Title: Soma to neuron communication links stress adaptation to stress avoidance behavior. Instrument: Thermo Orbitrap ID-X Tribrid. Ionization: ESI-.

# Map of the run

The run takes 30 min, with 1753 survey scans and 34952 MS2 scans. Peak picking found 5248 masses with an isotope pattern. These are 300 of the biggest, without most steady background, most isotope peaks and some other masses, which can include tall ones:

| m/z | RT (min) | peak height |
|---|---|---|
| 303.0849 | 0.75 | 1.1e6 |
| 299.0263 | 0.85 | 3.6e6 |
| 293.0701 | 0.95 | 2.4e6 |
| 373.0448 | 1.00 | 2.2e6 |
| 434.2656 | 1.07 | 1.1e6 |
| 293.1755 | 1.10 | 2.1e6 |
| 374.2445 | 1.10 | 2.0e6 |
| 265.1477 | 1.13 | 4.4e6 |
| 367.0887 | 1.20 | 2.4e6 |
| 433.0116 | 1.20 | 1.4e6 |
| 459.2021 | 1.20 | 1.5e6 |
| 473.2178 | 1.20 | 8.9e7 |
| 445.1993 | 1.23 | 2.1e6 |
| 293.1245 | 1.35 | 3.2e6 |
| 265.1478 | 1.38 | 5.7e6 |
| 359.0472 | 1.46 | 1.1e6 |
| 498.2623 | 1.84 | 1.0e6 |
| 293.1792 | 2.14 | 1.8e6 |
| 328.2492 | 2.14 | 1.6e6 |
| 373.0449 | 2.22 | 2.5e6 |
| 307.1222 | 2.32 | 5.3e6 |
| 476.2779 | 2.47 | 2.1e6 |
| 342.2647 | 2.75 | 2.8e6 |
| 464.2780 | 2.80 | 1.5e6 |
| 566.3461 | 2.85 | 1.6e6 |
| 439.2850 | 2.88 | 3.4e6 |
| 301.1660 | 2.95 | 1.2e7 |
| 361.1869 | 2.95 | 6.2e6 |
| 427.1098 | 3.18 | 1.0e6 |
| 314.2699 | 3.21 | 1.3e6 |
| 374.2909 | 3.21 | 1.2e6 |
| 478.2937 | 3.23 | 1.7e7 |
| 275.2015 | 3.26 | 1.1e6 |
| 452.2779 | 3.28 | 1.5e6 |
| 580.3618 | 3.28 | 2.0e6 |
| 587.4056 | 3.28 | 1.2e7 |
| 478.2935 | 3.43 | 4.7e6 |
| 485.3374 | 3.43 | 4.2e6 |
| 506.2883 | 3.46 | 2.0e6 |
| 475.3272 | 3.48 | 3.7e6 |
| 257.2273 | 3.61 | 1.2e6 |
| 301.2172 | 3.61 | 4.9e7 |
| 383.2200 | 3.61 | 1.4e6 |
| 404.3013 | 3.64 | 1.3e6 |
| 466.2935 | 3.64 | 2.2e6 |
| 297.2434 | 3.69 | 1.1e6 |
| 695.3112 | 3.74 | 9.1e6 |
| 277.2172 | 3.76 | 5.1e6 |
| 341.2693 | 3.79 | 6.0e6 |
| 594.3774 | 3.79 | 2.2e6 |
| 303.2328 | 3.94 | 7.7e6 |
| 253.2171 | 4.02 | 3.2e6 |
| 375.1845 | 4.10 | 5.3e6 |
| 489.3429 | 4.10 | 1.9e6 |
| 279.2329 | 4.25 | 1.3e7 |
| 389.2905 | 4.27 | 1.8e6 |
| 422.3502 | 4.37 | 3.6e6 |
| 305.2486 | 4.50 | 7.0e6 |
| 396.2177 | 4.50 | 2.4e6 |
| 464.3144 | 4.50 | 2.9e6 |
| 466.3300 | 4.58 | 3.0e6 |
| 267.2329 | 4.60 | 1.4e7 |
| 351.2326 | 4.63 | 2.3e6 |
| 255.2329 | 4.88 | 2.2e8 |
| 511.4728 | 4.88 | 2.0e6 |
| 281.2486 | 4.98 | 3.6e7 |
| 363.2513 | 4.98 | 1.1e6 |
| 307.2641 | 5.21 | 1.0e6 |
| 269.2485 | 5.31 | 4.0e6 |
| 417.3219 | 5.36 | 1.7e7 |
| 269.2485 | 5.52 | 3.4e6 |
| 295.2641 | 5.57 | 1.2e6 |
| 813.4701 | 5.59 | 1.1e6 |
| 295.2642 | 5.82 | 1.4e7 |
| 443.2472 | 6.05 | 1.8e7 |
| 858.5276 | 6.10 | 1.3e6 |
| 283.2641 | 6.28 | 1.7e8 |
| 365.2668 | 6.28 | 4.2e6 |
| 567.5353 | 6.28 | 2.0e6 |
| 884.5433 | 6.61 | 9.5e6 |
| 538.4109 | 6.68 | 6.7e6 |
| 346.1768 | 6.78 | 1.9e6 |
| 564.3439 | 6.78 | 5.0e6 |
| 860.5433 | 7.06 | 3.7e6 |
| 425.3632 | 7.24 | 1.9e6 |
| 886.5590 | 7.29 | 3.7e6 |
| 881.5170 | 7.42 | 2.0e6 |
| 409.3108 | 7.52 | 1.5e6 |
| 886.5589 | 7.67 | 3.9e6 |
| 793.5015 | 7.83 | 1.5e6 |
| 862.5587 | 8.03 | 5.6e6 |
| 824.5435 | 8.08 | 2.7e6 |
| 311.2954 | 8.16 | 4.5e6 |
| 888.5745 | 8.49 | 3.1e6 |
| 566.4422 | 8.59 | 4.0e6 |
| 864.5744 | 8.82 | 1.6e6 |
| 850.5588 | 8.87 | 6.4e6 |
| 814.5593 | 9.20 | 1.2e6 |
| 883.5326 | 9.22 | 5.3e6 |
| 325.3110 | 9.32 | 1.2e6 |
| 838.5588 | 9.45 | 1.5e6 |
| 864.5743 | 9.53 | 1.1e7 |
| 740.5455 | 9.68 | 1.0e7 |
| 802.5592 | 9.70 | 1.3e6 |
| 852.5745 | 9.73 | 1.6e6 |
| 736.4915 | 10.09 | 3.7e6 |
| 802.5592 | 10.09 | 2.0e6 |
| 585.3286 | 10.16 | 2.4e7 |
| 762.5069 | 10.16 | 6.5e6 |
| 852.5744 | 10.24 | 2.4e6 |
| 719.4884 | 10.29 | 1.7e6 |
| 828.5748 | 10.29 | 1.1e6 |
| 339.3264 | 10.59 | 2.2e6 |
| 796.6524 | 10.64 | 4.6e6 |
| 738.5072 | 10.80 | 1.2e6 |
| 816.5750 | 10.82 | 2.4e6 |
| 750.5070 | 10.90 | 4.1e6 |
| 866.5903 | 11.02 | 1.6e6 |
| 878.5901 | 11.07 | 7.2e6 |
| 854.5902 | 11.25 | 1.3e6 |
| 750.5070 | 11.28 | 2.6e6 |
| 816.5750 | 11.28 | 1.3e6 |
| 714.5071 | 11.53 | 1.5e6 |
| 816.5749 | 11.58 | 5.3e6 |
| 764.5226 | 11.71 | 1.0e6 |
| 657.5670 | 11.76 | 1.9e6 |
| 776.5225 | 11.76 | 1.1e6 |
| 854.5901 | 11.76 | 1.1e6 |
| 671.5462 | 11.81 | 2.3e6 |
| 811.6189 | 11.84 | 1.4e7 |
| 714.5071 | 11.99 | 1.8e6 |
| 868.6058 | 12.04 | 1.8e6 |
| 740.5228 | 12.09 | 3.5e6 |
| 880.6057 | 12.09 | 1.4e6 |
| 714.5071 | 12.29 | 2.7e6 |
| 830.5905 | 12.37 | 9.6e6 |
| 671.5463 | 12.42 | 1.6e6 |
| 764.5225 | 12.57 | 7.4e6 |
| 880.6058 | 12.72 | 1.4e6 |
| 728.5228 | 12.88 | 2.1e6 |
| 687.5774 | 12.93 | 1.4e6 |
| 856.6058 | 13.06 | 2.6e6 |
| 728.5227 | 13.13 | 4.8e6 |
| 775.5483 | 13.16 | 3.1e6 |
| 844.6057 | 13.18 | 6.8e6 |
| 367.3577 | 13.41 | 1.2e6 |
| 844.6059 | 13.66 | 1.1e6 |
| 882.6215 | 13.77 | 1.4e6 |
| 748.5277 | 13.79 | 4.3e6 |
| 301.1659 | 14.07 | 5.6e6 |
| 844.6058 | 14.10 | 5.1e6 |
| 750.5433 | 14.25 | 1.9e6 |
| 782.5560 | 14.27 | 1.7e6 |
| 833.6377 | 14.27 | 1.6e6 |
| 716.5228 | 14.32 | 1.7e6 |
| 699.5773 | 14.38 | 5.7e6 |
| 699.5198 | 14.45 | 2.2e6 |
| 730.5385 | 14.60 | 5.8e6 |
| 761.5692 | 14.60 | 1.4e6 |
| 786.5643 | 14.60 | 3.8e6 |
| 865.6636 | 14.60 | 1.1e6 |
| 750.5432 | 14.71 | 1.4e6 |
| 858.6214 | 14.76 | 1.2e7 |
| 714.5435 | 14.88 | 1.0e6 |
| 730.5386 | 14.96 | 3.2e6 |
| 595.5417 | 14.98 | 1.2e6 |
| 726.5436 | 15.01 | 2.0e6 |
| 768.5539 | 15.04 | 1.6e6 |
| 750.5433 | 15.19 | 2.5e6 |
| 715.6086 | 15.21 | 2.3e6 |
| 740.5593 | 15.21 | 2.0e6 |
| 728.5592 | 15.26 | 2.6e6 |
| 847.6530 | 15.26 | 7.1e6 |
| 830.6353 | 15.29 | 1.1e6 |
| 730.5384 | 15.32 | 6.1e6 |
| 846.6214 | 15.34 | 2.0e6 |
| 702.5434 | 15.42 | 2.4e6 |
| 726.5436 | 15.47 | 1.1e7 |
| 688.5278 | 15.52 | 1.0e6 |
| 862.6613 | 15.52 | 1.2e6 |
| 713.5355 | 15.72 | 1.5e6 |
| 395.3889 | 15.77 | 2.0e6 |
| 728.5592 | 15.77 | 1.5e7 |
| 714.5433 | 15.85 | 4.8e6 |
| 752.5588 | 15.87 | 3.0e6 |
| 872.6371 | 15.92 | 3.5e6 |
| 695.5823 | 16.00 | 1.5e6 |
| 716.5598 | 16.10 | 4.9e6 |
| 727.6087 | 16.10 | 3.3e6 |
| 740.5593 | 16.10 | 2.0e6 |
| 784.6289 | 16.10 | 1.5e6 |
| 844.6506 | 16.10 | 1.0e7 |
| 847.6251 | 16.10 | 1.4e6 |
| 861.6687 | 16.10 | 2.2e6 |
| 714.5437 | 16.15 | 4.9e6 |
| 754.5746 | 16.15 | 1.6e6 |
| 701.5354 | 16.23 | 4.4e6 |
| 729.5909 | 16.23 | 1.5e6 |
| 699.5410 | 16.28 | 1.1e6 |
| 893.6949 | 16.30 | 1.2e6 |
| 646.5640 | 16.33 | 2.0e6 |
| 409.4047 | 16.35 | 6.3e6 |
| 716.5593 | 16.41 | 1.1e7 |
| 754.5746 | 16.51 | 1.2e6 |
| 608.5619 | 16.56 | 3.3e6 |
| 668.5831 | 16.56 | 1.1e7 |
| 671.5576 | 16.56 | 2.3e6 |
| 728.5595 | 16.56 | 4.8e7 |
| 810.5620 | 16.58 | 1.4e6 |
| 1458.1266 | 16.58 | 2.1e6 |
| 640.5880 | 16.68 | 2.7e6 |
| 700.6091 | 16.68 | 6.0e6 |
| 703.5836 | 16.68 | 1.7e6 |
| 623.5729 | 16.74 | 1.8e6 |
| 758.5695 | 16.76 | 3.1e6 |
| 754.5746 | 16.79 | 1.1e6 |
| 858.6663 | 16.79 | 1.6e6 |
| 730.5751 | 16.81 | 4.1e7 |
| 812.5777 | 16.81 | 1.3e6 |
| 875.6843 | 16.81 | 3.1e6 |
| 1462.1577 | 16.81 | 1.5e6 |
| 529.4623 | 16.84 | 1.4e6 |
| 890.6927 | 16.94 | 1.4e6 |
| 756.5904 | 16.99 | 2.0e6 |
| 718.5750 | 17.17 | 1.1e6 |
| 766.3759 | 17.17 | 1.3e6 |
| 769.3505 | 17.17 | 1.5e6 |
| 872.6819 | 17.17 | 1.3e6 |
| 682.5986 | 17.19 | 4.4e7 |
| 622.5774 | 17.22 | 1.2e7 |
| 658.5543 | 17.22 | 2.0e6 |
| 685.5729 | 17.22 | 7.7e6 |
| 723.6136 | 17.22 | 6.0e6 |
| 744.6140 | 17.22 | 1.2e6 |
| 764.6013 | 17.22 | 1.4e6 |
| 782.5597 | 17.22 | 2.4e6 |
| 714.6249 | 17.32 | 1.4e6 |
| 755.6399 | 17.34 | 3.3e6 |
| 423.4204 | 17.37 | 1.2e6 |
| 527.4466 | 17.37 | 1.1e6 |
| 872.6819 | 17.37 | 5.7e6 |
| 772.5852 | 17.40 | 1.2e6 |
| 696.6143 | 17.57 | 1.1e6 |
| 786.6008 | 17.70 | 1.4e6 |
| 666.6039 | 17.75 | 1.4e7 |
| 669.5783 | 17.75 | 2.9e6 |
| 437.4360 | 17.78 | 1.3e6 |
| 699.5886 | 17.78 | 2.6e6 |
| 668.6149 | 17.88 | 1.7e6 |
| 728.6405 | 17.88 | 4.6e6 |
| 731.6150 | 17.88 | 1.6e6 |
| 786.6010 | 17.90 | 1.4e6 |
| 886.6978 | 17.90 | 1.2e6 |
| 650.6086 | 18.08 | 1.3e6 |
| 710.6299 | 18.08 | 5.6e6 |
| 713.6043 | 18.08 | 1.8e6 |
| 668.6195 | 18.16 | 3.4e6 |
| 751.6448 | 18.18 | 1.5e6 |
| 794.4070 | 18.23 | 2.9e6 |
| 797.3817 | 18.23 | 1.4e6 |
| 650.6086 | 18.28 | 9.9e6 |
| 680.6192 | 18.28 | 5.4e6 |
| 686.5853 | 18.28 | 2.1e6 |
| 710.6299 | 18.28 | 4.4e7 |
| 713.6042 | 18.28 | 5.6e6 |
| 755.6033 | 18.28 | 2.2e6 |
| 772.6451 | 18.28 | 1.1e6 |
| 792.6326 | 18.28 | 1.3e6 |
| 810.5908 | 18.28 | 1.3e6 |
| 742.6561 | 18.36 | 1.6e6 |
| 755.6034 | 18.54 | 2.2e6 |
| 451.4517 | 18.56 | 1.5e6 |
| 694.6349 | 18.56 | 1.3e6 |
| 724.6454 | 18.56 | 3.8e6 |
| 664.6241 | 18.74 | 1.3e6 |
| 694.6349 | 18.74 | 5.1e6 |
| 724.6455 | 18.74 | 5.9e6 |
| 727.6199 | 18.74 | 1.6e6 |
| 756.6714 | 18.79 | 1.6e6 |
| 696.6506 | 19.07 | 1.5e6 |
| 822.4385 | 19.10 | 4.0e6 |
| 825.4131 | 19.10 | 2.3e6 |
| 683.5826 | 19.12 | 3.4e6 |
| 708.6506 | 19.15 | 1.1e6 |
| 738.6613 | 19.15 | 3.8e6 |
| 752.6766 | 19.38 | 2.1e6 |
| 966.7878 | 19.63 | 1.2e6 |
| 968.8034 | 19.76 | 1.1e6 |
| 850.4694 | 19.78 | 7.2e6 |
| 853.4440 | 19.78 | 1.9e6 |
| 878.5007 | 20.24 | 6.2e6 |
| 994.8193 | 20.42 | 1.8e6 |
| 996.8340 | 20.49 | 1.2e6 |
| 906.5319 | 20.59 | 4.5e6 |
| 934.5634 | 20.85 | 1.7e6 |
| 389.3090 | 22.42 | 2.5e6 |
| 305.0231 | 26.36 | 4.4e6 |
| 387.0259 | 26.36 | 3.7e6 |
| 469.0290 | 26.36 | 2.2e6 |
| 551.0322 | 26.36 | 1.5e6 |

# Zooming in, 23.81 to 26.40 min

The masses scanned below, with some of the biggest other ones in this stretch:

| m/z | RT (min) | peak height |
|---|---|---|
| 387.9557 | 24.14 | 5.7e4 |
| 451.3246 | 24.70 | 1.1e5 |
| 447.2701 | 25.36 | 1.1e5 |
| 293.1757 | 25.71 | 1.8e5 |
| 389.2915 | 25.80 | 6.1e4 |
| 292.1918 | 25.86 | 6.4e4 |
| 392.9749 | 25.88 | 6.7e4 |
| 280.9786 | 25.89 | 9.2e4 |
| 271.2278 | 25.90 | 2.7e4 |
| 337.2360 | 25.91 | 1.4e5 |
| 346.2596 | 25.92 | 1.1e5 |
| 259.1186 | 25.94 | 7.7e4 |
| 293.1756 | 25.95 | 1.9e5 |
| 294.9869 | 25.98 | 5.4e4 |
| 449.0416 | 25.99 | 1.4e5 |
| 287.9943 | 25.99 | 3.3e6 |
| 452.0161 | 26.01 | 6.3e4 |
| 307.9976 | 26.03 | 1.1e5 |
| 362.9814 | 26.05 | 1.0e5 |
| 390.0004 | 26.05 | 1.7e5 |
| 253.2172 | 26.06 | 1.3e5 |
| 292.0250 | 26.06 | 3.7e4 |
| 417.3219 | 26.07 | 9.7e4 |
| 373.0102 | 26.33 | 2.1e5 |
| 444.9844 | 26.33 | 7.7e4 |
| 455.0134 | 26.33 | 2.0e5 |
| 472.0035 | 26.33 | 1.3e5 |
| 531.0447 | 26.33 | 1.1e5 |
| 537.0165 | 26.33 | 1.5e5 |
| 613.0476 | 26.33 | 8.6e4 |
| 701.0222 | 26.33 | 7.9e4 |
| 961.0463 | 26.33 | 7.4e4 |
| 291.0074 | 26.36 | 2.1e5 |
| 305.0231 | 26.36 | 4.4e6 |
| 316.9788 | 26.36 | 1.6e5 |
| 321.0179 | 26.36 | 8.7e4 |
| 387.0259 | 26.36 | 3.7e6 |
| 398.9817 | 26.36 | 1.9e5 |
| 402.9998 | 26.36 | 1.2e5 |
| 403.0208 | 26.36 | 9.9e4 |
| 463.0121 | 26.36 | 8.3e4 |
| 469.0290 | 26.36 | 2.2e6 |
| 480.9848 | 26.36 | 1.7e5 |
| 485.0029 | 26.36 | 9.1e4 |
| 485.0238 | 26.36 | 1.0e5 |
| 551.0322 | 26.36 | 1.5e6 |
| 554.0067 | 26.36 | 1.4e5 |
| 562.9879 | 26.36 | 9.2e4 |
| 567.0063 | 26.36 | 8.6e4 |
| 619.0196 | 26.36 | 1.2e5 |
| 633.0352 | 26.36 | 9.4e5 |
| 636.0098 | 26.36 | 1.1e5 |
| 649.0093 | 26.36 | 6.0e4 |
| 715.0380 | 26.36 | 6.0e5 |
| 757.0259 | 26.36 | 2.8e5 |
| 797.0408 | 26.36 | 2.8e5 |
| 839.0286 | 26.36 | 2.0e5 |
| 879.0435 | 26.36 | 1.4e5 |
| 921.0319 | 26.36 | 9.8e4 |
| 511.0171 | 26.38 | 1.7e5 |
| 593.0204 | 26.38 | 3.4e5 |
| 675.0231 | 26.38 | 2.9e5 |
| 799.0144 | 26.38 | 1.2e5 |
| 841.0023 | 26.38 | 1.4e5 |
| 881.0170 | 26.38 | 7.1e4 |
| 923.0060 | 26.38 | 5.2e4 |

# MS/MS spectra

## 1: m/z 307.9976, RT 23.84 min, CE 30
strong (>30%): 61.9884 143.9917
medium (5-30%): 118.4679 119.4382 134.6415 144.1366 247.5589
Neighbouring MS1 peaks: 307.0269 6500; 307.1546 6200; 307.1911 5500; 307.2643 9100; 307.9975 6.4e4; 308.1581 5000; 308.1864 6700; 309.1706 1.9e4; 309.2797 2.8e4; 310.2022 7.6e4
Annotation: Likely salt cluster ion: C6H9NO9Na3-. A better scan would help confirm this. (p = 0.94)

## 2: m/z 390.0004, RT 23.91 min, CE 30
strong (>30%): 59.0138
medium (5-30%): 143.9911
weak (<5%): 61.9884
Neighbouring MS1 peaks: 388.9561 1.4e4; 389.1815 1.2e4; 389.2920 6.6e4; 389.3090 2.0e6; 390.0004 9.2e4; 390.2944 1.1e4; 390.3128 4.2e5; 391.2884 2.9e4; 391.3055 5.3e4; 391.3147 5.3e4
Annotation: Likely salt cluster ion: C8H12NO11Na4-. (p = 0.97) The spectrum may be mixed.

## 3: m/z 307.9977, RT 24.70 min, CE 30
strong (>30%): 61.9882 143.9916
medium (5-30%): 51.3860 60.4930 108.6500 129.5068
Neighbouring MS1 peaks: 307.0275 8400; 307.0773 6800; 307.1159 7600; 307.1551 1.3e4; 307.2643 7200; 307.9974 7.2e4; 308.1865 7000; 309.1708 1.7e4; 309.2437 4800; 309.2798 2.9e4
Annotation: Likely salt cluster ion: C6H9NO9Na3-. (p = 0.97)

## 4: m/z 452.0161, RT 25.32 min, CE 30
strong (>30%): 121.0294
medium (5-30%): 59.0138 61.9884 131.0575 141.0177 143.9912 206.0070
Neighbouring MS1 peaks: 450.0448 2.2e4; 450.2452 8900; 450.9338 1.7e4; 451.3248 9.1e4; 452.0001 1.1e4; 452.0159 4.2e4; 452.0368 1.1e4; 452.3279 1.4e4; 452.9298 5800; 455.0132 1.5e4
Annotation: Unknown. The spectrum may be mixed.

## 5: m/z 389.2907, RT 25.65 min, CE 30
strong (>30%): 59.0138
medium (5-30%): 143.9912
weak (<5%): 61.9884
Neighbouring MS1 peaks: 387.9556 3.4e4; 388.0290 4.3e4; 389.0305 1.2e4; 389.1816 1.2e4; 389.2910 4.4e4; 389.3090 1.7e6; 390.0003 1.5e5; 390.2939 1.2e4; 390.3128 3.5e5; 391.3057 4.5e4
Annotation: Ion formula C21H41O6-; adduct and structure open. (p = 0.91).
Peaks:
  59.0138 C2H3O2-

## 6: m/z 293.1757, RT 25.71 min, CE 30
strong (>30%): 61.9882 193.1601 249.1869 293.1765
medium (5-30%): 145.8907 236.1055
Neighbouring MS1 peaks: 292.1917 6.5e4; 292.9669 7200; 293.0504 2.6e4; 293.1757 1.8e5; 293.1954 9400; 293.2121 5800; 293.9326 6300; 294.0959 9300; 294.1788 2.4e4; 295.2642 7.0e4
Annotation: Ion formula C17H25O4-; adduct and structure open. (p = 0.97).
Peaks:
  193.1601 C13H21O-
  236.1055 C13H16O4-•
  249.1869 C16H25O2-
  293.1765 C17H25O4- (precursor)

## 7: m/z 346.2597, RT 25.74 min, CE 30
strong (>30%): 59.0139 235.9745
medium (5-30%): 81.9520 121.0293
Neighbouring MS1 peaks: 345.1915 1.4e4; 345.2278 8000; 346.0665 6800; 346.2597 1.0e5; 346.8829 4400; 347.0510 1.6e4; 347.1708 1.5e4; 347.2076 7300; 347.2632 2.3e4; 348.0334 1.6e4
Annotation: Ion formula C18H36NO5-; adduct and structure open. (p = 0.98).
Peaks:
  59.0139 C2H3O2-
  121.0293 C7H5O2-
Candidates for C16H33NO3 [M+CH3COO]-, with the chance of each:
  Lauryl diethanolamide, CCCCCCCCCCCC(=O)N(CCO)CCO, p=28%
  N-[2-(2-hydroxyethoxy)ethyl]dodecanamide, CCCCCCCCCCCC(=O)NCCOCCO, p=4%
  other, p=68%

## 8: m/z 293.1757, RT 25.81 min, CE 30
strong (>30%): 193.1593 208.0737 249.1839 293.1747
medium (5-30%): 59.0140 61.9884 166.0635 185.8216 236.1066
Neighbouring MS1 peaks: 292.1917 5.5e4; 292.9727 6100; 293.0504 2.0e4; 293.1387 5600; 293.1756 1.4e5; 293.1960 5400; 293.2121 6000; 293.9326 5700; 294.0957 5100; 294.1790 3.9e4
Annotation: Ion formula C17H25O4-; adduct and structure open. (p = 0.99).
Peaks:
  59.0140 C2H3O2-
  166.0635 C9H10O3-•
  193.1593 C13H21O-
  208.0737 C11H12O4-•
  293.1747 C17H25O4- (precursor)

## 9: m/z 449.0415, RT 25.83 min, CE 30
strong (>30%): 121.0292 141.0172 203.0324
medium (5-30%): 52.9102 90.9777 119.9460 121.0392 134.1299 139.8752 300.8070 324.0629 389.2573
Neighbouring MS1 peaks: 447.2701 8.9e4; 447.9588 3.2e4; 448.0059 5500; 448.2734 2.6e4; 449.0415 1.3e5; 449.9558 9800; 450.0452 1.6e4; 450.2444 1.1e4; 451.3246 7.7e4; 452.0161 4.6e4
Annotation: Unknown.

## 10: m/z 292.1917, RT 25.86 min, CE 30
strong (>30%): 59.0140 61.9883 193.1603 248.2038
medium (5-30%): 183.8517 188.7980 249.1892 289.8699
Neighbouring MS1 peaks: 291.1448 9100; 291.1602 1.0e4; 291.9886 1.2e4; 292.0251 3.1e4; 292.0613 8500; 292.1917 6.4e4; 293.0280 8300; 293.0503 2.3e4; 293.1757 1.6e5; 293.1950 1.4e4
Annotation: Ion formula C17H26NO3-; adduct and structure open. Another ion of the same compound would help confirm this. (p = 0.90).
Peaks:
  59.0140 C2H3O2-
  193.1603 C13H21O-

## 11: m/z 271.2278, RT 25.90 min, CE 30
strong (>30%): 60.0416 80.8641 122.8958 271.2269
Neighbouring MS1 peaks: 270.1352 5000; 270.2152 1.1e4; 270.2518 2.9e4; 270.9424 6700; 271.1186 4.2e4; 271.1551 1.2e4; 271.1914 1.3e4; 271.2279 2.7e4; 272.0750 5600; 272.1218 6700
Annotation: Ion formula probably C16H31O3-. Another ion of the same compound would help confirm this. Some main peaks are unassigned, so the spectrum may be mixed. The spectrum may be mixed.

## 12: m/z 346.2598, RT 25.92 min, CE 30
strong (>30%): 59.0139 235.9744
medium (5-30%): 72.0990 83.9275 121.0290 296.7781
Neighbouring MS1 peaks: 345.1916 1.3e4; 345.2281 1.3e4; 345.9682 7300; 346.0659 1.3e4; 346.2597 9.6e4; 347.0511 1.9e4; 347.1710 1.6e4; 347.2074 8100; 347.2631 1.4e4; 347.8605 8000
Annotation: Ion formula C18H36NO5-; adduct and structure open. (p = 0.98).
Peaks:
  59.0139 C2H3O2-
  121.0290 C7H5O2-
Candidates for C16H33NO3 [M+CH3COO]-, with the chance of each:
  Lauryl diethanolamide, CCCCCCCCCCCC(=O)N(CCO)CCO, p=28%
  N-[2-(2-hydroxyethoxy)ethyl]dodecanamide, CCCCCCCCCCCC(=O)NCCOCCO, p=4%
  other, p=68%

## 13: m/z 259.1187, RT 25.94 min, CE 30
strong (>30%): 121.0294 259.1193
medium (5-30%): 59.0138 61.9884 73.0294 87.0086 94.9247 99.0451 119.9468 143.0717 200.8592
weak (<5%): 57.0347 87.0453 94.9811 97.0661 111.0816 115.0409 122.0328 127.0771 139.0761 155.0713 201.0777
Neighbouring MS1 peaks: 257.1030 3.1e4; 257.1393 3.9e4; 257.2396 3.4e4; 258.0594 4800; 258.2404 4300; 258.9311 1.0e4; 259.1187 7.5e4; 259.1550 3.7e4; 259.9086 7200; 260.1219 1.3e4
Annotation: Ion formula C12H19O6-; adduct and structure open. (p = 0.97).
Peaks:
  59.0138 C2H3O2-
  73.0294 C3H5O2-
  87.0086 C3H3O3-
  99.0451 C5H7O2-
  121.0294 C7H5O2-
  143.0717 C7H11O3-
  259.1193 C12H19O6- (precursor)

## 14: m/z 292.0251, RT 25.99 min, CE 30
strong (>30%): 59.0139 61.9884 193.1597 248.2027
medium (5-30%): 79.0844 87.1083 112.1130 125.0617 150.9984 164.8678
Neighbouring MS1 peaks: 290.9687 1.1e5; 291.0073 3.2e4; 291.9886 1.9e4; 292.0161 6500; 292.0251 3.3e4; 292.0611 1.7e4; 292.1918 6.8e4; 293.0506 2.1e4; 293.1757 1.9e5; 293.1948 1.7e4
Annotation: Unknown. The spectrum may be mixed.

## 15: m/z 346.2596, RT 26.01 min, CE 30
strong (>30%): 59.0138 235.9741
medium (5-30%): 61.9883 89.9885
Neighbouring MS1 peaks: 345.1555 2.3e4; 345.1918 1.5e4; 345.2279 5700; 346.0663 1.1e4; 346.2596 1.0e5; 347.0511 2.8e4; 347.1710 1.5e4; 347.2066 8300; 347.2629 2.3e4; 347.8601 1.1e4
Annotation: Ion formula C18H36NO5-; adduct and structure open. (p = 0.98).
Peaks:
  59.0138 C2H3O2-

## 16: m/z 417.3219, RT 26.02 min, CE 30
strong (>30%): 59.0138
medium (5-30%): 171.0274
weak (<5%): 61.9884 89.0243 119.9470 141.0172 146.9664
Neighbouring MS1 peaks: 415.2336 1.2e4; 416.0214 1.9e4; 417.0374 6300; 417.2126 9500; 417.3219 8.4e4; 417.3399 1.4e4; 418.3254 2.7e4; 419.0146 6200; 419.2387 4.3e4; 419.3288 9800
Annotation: Ion formula C23H45O6-; adduct and structure open. (p = 0.96).
Peaks:
  59.0138 C2H3O2-

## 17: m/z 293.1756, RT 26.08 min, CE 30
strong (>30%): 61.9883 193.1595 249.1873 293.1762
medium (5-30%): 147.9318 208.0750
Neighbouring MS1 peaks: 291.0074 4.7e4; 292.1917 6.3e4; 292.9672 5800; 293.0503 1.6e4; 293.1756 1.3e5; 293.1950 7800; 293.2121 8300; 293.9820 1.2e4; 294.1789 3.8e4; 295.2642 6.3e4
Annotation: Ion formula C17H25O4-; adduct and structure open. A better scan would help confirm this. (p = 0.95).
Peaks:
  193.1595 C13H21O-
  208.0750 C11H12O4-•
  293.1762 C17H25O4- (precursor)

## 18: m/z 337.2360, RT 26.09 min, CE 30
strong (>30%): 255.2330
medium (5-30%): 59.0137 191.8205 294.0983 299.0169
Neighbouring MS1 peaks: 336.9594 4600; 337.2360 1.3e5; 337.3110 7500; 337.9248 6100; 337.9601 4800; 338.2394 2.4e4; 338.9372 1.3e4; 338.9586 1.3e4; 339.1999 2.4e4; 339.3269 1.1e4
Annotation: Ion formula probably C18H34NaO4-. Another ion of the same compound would help confirm this. (p = 0.76).
Peaks:
  59.0137 C2H3O2-
  255.2330 C16H31O2-

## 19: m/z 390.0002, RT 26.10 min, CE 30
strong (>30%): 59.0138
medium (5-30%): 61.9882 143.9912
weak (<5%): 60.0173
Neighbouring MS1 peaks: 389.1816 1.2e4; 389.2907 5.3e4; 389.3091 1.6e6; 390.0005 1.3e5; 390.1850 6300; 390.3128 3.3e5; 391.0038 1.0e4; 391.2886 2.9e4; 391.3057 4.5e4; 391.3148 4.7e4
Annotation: Likely salt cluster ion: C8H12NO11Na4-. (p = 0.97) The spectrum may be mixed.

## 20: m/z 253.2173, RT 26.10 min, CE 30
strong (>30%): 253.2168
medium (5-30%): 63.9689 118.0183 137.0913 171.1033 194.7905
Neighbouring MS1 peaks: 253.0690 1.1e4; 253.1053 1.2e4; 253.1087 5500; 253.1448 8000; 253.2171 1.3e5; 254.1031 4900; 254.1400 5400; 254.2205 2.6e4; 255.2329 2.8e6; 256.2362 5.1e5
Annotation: Ion formula probably C16H29O2-. A better scan would help confirm this.

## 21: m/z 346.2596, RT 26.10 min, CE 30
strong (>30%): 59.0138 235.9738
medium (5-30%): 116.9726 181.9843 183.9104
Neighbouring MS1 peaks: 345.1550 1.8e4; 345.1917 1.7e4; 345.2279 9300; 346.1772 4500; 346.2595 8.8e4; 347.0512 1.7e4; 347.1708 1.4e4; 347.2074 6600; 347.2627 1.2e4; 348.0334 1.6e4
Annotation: Ion formula probably C18H36NO5-. (p = 0.89).
Peaks:
  59.0138 C2H3O2-

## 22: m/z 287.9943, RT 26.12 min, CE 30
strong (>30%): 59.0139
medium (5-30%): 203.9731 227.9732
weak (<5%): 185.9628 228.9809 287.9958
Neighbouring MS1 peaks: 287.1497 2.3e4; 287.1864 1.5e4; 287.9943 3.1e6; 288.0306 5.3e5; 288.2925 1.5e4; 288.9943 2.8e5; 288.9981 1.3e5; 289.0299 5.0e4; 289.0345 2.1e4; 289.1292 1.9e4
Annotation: Losses from the precursor: C2H4O2 to 227.9732. Ranked ion formulas (unconfirmed): C6H11NO8PS- 0.52. Top candidate: [M-H]- of C6H12NO8PS. If C6H11NO8PS-: assigned ions: 227.9732 C4H7NO6PS-, 203.9731 C2H7NO6PS-, 59.0139 C2H3O2-.

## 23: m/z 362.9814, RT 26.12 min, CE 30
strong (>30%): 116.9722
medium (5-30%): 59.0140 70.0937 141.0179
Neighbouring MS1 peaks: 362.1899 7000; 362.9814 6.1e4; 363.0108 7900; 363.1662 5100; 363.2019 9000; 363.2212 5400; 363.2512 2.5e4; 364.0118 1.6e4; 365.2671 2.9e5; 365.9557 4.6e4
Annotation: Likely salt cluster ion: C8H12O8ClNa4-. (p = 0.97)

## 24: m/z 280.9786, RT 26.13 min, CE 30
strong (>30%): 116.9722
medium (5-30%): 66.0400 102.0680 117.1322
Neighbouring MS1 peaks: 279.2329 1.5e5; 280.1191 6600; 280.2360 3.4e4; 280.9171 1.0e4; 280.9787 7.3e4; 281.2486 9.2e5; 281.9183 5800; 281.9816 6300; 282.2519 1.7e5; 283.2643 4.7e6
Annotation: Likely salt cluster ion: C6H9O6ClNa3-. A better scan would help confirm this. (p = 0.92) The spectrum may be mixed.

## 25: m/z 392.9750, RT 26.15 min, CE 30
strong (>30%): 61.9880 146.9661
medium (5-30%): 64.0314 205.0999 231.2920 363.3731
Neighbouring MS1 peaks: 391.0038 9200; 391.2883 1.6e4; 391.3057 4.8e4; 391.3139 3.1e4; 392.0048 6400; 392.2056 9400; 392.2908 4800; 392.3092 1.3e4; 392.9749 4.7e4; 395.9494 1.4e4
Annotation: Likely salt cluster ion: C6H9N2O12Na4-. A better scan would help confirm this. (p = 0.92)

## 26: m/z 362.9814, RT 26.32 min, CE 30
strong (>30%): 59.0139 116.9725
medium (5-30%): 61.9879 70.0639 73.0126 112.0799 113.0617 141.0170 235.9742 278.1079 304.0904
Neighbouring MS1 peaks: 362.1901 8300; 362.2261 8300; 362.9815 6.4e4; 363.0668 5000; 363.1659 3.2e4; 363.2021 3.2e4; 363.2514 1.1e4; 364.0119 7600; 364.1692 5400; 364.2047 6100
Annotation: Reads as inorganic or metal-containing ion. (p = 0.80) The spectrum may be mixed.

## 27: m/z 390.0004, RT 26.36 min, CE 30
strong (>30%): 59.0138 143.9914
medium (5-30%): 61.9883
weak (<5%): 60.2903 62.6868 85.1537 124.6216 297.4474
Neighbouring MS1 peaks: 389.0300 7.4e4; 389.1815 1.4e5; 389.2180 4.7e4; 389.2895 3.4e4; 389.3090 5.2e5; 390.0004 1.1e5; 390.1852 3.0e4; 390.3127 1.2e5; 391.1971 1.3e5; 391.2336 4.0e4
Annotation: Likely salt cluster ion: C8H12NO11Na4-. (p = 0.97) The spectrum may be mixed.

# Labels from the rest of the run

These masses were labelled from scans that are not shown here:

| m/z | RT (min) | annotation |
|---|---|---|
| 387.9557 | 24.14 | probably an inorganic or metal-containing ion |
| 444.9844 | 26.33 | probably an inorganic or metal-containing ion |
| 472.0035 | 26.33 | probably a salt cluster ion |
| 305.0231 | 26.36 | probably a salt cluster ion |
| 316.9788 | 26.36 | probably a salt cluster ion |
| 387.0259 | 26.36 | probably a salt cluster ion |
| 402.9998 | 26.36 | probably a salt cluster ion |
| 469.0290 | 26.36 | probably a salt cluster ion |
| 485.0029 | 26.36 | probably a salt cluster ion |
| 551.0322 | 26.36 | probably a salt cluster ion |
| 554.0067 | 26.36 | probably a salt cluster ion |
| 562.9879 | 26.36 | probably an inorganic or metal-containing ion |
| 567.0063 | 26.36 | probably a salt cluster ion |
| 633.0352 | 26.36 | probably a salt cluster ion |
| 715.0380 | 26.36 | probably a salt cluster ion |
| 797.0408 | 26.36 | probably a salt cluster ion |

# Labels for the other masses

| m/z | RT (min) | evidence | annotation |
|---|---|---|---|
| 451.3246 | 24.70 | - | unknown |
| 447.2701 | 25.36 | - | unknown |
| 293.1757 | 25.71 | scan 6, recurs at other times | C17H25O4- (perhaps background, or a peak's tail) |
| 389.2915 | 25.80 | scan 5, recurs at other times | C21H41O6- (perhaps background, or a peak's tail) |
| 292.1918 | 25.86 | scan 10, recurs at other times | probably C17H26NO3- (perhaps background, or a peak's tail) |
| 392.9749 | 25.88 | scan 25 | probably a salt cluster ion |
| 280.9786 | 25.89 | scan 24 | probably a salt cluster ion |
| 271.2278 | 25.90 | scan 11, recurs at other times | tentatively C16H31O3- (the spectrum may be mixed) (perhaps background, or a peak's tail) |
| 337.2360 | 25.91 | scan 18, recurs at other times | tentatively C18H34NaO4- (perhaps background, or a peak's tail) |
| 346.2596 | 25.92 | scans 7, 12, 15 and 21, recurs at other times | C18H36NO5- (perhaps background, or a peak's tail) |
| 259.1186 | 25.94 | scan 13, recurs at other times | C12H19O6- (perhaps background, or a peak's tail) |
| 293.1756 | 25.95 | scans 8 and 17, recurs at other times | C17H25O4- (perhaps background, or a peak's tail) |
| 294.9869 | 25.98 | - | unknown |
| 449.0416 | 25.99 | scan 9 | unknown |
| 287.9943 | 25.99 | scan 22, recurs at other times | unknown (perhaps background, or a peak's tail) |
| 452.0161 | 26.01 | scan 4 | unknown |
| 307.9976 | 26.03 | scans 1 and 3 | probably a salt cluster ion |
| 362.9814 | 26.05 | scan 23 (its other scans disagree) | probably a salt cluster ion |
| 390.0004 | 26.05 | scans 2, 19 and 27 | probably a salt cluster ion |
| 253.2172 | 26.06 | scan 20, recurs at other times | tentatively C16H29O2- (perhaps background, or a peak's tail) |
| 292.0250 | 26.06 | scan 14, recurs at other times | unknown (perhaps background, or a peak's tail) |
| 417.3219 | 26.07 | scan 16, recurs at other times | C23H45O6- (perhaps background, or a peak's tail) |
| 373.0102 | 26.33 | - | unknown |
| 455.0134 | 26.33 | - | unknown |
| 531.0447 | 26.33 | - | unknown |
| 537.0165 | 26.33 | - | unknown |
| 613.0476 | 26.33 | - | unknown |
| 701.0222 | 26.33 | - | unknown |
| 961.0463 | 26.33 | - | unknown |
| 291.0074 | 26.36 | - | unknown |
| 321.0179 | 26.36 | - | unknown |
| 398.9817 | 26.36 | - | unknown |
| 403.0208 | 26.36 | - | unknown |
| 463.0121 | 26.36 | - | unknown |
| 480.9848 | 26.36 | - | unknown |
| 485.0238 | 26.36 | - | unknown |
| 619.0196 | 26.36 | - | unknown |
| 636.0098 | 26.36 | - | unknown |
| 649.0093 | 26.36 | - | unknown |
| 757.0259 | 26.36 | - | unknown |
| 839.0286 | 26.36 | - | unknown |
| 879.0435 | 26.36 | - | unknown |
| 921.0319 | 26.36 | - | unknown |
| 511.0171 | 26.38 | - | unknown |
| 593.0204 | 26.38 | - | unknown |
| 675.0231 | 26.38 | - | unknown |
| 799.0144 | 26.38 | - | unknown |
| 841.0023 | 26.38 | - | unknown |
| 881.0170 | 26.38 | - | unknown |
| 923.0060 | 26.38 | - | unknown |